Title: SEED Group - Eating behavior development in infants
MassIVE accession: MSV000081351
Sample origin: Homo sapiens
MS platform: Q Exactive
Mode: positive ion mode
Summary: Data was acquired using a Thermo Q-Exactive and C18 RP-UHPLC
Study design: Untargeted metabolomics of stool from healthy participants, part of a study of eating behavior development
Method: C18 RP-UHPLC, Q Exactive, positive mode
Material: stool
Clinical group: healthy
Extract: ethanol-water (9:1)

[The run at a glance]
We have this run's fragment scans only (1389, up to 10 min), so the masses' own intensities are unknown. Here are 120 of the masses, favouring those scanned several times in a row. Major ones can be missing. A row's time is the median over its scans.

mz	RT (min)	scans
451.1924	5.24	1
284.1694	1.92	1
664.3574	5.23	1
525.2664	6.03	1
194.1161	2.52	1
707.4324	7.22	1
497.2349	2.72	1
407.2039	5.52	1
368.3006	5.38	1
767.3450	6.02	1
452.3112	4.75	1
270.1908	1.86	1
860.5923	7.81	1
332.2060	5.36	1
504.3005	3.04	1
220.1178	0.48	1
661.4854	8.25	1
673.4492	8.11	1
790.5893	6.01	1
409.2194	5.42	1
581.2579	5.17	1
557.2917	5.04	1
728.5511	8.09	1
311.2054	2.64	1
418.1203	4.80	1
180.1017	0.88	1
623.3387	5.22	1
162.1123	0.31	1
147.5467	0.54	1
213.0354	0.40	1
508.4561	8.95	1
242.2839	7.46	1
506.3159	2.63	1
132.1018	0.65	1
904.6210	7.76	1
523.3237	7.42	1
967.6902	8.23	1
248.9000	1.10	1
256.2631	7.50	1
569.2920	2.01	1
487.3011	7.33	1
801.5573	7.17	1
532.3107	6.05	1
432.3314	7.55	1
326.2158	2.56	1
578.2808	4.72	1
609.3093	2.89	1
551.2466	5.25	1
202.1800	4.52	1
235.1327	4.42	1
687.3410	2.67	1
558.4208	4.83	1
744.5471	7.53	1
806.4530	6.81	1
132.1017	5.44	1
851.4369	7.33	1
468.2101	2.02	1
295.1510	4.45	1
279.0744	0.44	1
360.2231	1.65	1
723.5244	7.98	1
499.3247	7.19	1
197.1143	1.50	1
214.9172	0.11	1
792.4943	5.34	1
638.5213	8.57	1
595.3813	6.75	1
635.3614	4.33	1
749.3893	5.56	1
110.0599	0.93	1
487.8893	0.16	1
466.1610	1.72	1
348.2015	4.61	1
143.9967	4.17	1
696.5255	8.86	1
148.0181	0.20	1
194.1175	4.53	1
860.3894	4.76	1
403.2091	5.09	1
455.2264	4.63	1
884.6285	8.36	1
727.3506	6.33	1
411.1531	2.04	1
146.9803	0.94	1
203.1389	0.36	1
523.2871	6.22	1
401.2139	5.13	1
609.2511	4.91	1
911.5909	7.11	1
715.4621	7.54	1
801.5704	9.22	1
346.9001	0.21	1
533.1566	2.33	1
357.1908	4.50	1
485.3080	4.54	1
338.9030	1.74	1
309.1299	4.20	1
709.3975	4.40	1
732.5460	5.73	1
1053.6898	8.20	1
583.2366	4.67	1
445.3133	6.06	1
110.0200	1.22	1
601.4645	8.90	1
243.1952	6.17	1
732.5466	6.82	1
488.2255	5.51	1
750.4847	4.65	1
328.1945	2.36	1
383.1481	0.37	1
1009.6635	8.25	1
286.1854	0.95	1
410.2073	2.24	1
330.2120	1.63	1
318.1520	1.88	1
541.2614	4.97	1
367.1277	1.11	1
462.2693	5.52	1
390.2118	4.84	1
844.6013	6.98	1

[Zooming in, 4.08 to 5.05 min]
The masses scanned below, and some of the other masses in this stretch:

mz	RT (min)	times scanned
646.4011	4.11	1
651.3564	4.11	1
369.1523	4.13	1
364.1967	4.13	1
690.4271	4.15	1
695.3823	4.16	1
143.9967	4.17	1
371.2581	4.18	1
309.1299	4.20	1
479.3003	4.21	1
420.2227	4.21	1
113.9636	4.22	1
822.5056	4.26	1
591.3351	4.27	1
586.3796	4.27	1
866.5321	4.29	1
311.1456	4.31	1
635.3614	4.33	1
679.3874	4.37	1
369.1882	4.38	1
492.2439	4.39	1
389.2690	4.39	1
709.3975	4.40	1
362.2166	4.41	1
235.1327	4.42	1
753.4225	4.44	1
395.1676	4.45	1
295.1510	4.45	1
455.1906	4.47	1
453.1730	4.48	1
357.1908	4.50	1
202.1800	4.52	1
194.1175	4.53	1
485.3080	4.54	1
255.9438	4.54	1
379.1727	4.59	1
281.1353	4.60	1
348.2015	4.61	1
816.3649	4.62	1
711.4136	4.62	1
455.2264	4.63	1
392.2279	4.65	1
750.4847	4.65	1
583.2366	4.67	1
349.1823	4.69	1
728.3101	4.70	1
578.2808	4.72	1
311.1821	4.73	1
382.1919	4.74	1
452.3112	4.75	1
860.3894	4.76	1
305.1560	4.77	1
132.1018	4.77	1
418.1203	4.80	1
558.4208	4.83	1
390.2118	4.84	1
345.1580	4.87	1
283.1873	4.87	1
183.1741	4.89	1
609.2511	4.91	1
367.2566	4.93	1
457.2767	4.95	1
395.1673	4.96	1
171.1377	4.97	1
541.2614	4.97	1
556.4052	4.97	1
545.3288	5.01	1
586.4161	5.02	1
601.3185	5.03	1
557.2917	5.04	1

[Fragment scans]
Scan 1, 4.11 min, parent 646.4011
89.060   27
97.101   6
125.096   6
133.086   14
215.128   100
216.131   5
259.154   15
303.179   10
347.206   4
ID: Assigned product ions: 215.128 C11H19O4+, 89.060 C4H9O2+. C29H60NO14+; most likely C29H56O14 as [M+NH4]+. No structure assigned.
Ranked candidates for C29H56O14 [M+NH4]+: O=C(O)CCCCCCCC(=O)OCCOCCOCCOCCOCCOCCOCCOCCOCCOCCO (in silico), p=0.16 | other, p=0.84

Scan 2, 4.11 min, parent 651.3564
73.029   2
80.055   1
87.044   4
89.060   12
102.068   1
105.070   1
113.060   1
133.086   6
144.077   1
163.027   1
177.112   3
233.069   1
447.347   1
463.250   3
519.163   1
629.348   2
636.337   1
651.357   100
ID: Appears at about the same time as scan 1, and together they fit one molecule, C29H56O14, as [M+NH4]+ there and [M+Na]+ here. So this ion is probably C29H56NaO14+.

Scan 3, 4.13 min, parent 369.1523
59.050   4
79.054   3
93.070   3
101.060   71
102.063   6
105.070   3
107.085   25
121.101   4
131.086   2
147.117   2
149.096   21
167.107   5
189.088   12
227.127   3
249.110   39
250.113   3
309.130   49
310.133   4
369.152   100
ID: Assigned product ions: 309.130 C14H22NaO6+, 249.110 C12H18NaO4+, 189.088 C10H14NaO2+, 149.096 C10H13O+, 107.085 C8H11+, 101.060 C5H9O2+. C16H26NaO8+; most likely C16H26O8 as [M+Na]+. No structure assigned.

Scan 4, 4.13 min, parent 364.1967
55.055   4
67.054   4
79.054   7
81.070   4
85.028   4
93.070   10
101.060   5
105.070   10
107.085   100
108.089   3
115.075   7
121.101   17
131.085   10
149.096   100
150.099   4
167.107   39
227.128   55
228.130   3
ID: Appears at about the same time as scan 3, and together they fit one molecule, C16H26O8, as [M+Na]+ there and [M+NH4]+ here. So this ion is probably C16H30NO8+.

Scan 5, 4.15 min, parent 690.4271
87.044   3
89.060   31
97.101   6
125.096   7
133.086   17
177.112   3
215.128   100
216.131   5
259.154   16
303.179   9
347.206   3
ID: Assigned ions: 303.179 C15H27O6+, 259.154 C13H23O5+, 215.128 C11H19O4+, 125.096 C8H13O+, 97.101 C7H13+, 89.060 C4H9O2+. C31H64NO15+; most likely C31H60O15 as [M+NH4]+. No structure assigned.
Ranked candidates for C31H60O15 [M+NH4]+: O=C(O)CCCCCCCC(=O)OCCOCCOCCOCCOCCOCCOCCOCCOCCOCCOCCO (in silico), p=0.20 | other, p=0.80

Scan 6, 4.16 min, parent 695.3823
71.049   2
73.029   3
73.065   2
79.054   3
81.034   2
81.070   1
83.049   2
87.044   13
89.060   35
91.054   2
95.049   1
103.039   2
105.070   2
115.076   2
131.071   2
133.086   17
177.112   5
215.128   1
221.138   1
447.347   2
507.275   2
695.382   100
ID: Comes out with scan 5, and together they fit one molecule, C31H60O15, as [M+NH4]+ there and [M+Na]+ here. That would make the ion C31H60NaO15+.

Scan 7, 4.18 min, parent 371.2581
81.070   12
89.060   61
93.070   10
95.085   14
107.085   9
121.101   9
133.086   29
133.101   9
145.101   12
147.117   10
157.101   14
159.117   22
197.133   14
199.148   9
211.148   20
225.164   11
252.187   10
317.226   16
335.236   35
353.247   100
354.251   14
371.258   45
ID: Losses from the precursor: H2O to 353.247, 2 H2O to 335.236, 3 H2O to 317.226. Peaks explained: 353.247 C24H33O2+, 335.236 C24H31O+, 317.226 C24H29+, 211.148 C16H19+, 197.133 C15H17+, 159.117 C12H15+. C24H35O3+; most likely C24H38O5 as [M+H-2H2O]+. No structure assigned.

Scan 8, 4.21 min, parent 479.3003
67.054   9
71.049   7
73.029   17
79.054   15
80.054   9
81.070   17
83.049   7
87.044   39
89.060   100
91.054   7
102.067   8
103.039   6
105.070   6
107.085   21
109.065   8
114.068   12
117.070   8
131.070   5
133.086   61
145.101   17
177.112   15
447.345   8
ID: Formula candidates: C27H43O7+ 0.72. If C27H43O7+: fragments: 107.085 C8H11+, 87.044 C4H7O2+.

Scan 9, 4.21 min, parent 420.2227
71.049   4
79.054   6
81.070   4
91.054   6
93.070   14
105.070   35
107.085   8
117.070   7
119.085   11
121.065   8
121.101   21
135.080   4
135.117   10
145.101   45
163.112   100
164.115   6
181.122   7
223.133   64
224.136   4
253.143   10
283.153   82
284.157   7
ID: Peaks explained: 283.153 C15H23O5+, 223.133 C13H19O3+, 163.112 C11H15O+, 145.101 C11H13+. C19H34NO9+; most likely C19H30O9 as [M+NH4]+. No structure assigned.
Ranked candidates for C19H30O9 [M+NH4]+: CC(=O)OCC(OC(C)=O)C(OC(C)=O)C1OC(C)(C)CC(OC(C)=O)C1C, p=0.07 | CCC(OC(C)=O)C(C)C1OC(OC(C)=O)(C(=O)OC)CC(OC(C)=O)C1C, p=0.03 | other, p=0.90

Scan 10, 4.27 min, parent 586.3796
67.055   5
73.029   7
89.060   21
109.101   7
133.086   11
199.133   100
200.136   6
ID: Fragment formulas: 199.133 C11H19O3+, 109.101 C8H13+, 89.060 C4H9O2+. C27H56NO12+; most likely C27H52O12 as [M+NH4]+. No structure assigned.

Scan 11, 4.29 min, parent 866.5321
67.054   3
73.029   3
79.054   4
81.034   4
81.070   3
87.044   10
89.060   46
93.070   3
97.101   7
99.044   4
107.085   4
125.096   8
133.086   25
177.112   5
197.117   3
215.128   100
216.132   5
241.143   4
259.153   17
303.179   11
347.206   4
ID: C39H80NO19+; most likely C39H76O19 as [M+NH4]+. No structure assigned. This scan alone may not settle the call.
Ranked candidates for C39H76O19 [M+NH4]+: O=C(O)CCCCCCCC(=O)OCCOCCOCCOCCOCCOCCOCCOCCOCCOCCOCCOCCOCCOCCOCCO (in silico), p=0.17 | other, p=0.83

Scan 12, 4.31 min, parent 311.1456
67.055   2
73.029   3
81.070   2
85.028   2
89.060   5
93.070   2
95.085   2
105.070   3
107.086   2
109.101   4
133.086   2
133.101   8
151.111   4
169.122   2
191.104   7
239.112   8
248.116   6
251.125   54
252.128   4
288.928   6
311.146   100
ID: Losses from the precursor: C2H4O2 to 251.125. Fragment formulas: 251.125 C12H20NaO4+, 191.104 C10H16NaO2+, 89.060 C4H9O2+. Ion formula probably C14H24NaO6+.

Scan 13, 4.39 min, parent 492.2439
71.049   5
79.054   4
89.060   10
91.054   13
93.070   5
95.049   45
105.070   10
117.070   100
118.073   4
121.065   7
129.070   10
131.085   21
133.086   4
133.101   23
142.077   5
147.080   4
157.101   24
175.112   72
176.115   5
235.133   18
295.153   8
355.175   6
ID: Assigned product ions: 235.133 C14H19O3+, 175.112 C12H15O+, 157.101 C12H13+, 131.085 C10H11+, 117.070 C9H9+, 95.049 C6H7O+. C22H38NO11+; most likely C22H34O11 as [M+NH4]+. No structure assigned.

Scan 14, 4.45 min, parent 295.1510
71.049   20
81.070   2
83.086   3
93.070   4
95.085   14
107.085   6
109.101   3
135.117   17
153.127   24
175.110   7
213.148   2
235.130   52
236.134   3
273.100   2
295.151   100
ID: Losses from the precursor: C2H4O2 to 235.130. C14H24NaO5+; most likely C14H24O5 as [M+Na]+. No structure assigned. This scan alone may not settle the call.

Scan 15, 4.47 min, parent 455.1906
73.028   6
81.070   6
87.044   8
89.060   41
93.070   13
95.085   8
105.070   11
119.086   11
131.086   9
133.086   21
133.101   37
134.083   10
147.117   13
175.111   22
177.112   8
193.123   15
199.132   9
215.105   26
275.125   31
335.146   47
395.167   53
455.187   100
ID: Losses from the precursor: C12H20O10 to 131.086. Peaks explained: 395.167 C18H28NaO8+, 335.146 C16H24NaO6+, 89.060 C4H9O2+. C20H32NaO10+; most likely C20H32O10 as [M+Na]+. No structure assigned.
Ranked candidates for C20H32O10 [M+Na]+: 5,6,7,8-tetraacetyloxydodecanoic acid, CCCCC(OC(C)=O)C(OC(C)=O)C(OC(C)=O)C(CCCC(=O)O)OC(C)=O, p=0.20 | other, p=0.80

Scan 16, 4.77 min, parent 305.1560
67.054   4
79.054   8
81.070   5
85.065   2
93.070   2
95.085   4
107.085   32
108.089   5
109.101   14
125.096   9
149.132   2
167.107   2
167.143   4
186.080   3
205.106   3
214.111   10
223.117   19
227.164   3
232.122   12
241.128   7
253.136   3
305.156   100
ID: Likely Hexaethylene glycol, OCCOCCOCCOCCOCCOCCO (C12H26O7, [M+Na]+). This ion alone may not settle the call.

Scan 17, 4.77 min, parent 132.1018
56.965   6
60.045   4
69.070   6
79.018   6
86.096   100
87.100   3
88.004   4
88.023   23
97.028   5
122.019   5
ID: Losses from the precursor: CH2O2 to 86.096. Assigned product ions: 86.096 C5H12N+, 69.070 C5H9+, 60.045 C2H6NO+. Tentatively Leucine, CC(C)CC(N)C(=O)O or a related isomer (C6H13NO2, [M+H]+).

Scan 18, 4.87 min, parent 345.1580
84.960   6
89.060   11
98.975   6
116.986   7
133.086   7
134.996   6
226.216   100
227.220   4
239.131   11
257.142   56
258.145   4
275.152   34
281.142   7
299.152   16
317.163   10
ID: Losses from the precursor: CO to 317.163, CH2O2 to 299.152. Low-mass fragments fit 89.060 C4H9O2+.

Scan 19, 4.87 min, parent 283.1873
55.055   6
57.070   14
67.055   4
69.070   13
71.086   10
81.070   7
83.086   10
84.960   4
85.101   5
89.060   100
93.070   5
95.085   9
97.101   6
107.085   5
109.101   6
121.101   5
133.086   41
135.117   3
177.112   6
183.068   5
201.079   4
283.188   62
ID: Assigned product ions: 95.085 C7H11+, 83.086 C6H11+, 81.070 C6H9+, 71.086 C5H11+, 69.070 C5H9+, 57.070 C4H9+. C14H28NaO4+; most likely C14H28O4 as [M+Na]+. No structure assigned.

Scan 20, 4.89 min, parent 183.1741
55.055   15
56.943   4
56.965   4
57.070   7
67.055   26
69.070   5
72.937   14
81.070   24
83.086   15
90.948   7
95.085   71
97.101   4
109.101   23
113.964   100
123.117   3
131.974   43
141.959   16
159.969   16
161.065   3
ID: Fragments: 95.085 C7H11+, 81.070 C6H9+, 67.055 C5H7+. C12H23O+; most likely C12H22O as [M+H]+. No structure assigned. Much of the strong signal is not assigned to this ion.

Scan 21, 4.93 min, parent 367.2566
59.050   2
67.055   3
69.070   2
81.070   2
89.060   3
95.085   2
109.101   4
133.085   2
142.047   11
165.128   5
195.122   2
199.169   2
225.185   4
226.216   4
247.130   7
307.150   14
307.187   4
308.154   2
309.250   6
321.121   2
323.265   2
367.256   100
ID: Ion formula probably C18H36N2NaO4+. This scan alone may not settle the call.

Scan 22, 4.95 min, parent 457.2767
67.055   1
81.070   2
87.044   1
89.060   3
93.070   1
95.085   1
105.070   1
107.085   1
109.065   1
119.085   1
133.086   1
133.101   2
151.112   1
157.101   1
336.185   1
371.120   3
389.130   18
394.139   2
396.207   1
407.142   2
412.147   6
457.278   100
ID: Low-mass fragments fit 151.112 C10H15O+, 93.070 C7H9+, 89.060 C4H9O2+, 87.044 C4H7O2+, 81.070 C6H9+. Commonly read as 89.060 (polyethylene glycol unit), though other structures fit.

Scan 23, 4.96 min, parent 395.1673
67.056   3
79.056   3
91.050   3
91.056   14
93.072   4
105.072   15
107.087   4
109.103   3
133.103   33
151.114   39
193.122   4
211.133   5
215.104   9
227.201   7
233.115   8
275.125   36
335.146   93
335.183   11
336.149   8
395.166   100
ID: Losses from the precursor: C2H4O2 to 335.146. C18H28NaO8+; most likely C18H28O8 as [M+Na]+. No structure assigned. This scan alone may not settle the call.

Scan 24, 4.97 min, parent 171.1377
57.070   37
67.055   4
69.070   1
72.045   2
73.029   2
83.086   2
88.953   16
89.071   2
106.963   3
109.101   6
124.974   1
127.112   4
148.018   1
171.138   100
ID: Assigned product ions: 127.112 C8H15O+, 109.101 C8H13+, 83.086 C6H11+, 73.029 C3H5O2+, 67.055 C5H7+, 57.070 C4H9+. Tentatively 2-hydroxyethyl octanoate, CCCCCCCC(=O)OCCO or a related isomer (C10H20O3, [M+H-H2O]+).
Ranked candidates for C10H20O3 [M+H-H2O]+: 2-hydroxyethyl octanoate, CCCCCCCC(=O)OCCO, p=0.19 | other, p=0.81

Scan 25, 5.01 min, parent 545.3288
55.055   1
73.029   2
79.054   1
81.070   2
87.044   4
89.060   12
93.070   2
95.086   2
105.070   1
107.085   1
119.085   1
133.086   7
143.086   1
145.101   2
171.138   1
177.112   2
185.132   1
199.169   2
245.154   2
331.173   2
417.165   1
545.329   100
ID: C26H50NaO10+; most likely C26H50O10 as [M+Na]+. No structure assigned. This ion alone may not settle the call.

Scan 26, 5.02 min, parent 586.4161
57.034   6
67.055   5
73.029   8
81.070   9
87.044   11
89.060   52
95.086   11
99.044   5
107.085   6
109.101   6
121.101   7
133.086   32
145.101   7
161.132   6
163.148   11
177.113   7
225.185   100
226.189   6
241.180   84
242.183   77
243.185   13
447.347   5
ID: C28H60NO11+; most likely C28H56O11 as [M+NH4]+. No structure assigned. Class: Fatty Acyls. This scan alone may not settle the call.

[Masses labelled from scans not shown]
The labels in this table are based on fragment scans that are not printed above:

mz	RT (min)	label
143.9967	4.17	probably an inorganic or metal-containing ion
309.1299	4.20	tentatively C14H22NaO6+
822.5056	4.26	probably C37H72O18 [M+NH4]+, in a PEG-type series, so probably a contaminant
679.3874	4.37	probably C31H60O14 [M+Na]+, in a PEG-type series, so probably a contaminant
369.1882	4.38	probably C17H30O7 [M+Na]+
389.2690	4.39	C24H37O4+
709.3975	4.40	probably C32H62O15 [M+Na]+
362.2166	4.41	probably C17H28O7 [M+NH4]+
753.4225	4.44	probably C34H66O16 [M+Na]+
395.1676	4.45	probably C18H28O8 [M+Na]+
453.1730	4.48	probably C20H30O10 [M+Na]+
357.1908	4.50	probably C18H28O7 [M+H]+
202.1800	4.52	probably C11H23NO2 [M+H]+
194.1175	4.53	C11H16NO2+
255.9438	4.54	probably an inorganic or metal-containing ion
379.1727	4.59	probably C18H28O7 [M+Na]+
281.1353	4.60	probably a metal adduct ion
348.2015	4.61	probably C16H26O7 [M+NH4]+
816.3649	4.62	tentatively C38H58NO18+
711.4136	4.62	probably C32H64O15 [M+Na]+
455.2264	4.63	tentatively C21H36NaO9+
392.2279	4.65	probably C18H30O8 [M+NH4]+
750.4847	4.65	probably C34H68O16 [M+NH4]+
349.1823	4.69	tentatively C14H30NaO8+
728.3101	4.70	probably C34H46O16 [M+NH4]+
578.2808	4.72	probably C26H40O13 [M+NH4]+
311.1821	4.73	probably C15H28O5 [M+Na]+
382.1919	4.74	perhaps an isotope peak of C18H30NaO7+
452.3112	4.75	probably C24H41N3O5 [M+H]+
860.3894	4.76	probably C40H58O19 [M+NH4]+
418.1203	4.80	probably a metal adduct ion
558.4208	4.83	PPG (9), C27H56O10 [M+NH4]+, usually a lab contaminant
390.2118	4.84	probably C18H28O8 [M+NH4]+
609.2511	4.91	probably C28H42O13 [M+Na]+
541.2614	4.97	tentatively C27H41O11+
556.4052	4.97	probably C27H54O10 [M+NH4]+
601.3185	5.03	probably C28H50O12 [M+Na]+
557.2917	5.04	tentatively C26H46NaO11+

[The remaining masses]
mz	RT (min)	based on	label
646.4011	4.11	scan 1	probably C29H56O14 [M+NH4]+, in a PEG-type series, so probably a contaminant
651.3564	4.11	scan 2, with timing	probably [M+Na]+ of the molecule that gives 646.4011 (C29H56O14), in a PEG-type series, so probably a contaminant
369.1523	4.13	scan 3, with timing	probably [M+Na]+ of the molecule that gives 364.1967 (C16H26O8)
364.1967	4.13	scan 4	probably C16H26O8 [M+NH4]+
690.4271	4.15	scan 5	probably C31H60O15 [M+NH4]+, in a PEG-type series, so probably a contaminant
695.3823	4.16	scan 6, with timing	probably [M+Na]+ of the molecule that gives 690.4271 (C31H60O15), in a PEG-type series, so probably a contaminant
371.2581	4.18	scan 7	probably C24H38O5 [M+H-2H2O]+
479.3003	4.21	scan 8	unassigned
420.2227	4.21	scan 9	probably C19H30O9 [M+NH4]+
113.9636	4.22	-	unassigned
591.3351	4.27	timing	probably [M+Na]+ of the molecule that gives 586.3796 (C27H52O12), in a PEG-type series, so probably a contaminant
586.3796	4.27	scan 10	probably C27H52O12 [M+NH4]+, in a PEG-type series, so probably a contaminant
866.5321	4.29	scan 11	probably C39H76O19 [M+NH4]+, in a PEG-type series, so probably a contaminant
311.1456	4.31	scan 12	tentatively C14H24NaO6+
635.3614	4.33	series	likely an ethoxylated polymer, one of a series with steps of C2H4O
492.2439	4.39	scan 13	probably C22H34O11 [M+NH4]+
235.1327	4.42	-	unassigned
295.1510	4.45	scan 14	probably C14H24O5 [M+Na]+
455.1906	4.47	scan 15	probably C20H32O10 [M+Na]+
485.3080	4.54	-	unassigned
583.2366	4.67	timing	probably [M+Na]+ of the molecule that gives 578.2808 (C26H40O13)
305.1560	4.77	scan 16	likely Hexaethylene glycol, C12H26O7 [M+Na]+, usually a lab contaminant
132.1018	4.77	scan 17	tentatively Leucine or an isomer, C6H13NO2 [M+H]+
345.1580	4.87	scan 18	unassigned
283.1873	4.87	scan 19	probably C14H28O4 [M+Na]+
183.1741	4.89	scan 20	probably C12H22O [M+H]+ (the spectrum may be mixed)
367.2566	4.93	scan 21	tentatively C18H36N2NaO4+
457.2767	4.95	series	likely an ethoxylated polymer, one of a series with steps of C2H4O
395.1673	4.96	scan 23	probably C18H28O8 [M+Na]+
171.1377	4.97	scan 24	tentatively 2-hydroxyethyl octanoate or an isomer, C10H20O3 [M+H-H2O]+
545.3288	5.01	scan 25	probably C26H50O10 [M+Na]+, in a PEG-type series, so probably a contaminant
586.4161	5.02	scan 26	probably C28H56O11 [M+NH4]+

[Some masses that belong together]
- At 4.11 min, 2 masses probably come from one molecule, C29H56O14, in a PEG-type series, so probably a contaminant: 646.4011 [M+NH4]+ and 651.3564 [M+Na]+.
- At 4.13 min, 2 masses probably come from one molecule, C16H26O8: 364.1967 [M+NH4]+ and 369.1523 [M+Na]+.
- At 4.15 min, 2 masses probably come from one molecule, C31H60O15, in a PEG-type series, so probably a contaminant: 690.4271 [M+NH4]+ and 695.3823 [M+Na]+.
- At 4.27 min, 2 masses probably come from one molecule, C27H52O12, in a PEG-type series, so probably a contaminant: 586.3796 [M+NH4]+ and 591.3351 [M+Na]+.
- At 4.72 min, 2 masses probably come from one molecule, C26H40O13: 578.2808 [M+NH4]+ and 583.2366 [M+Na]+.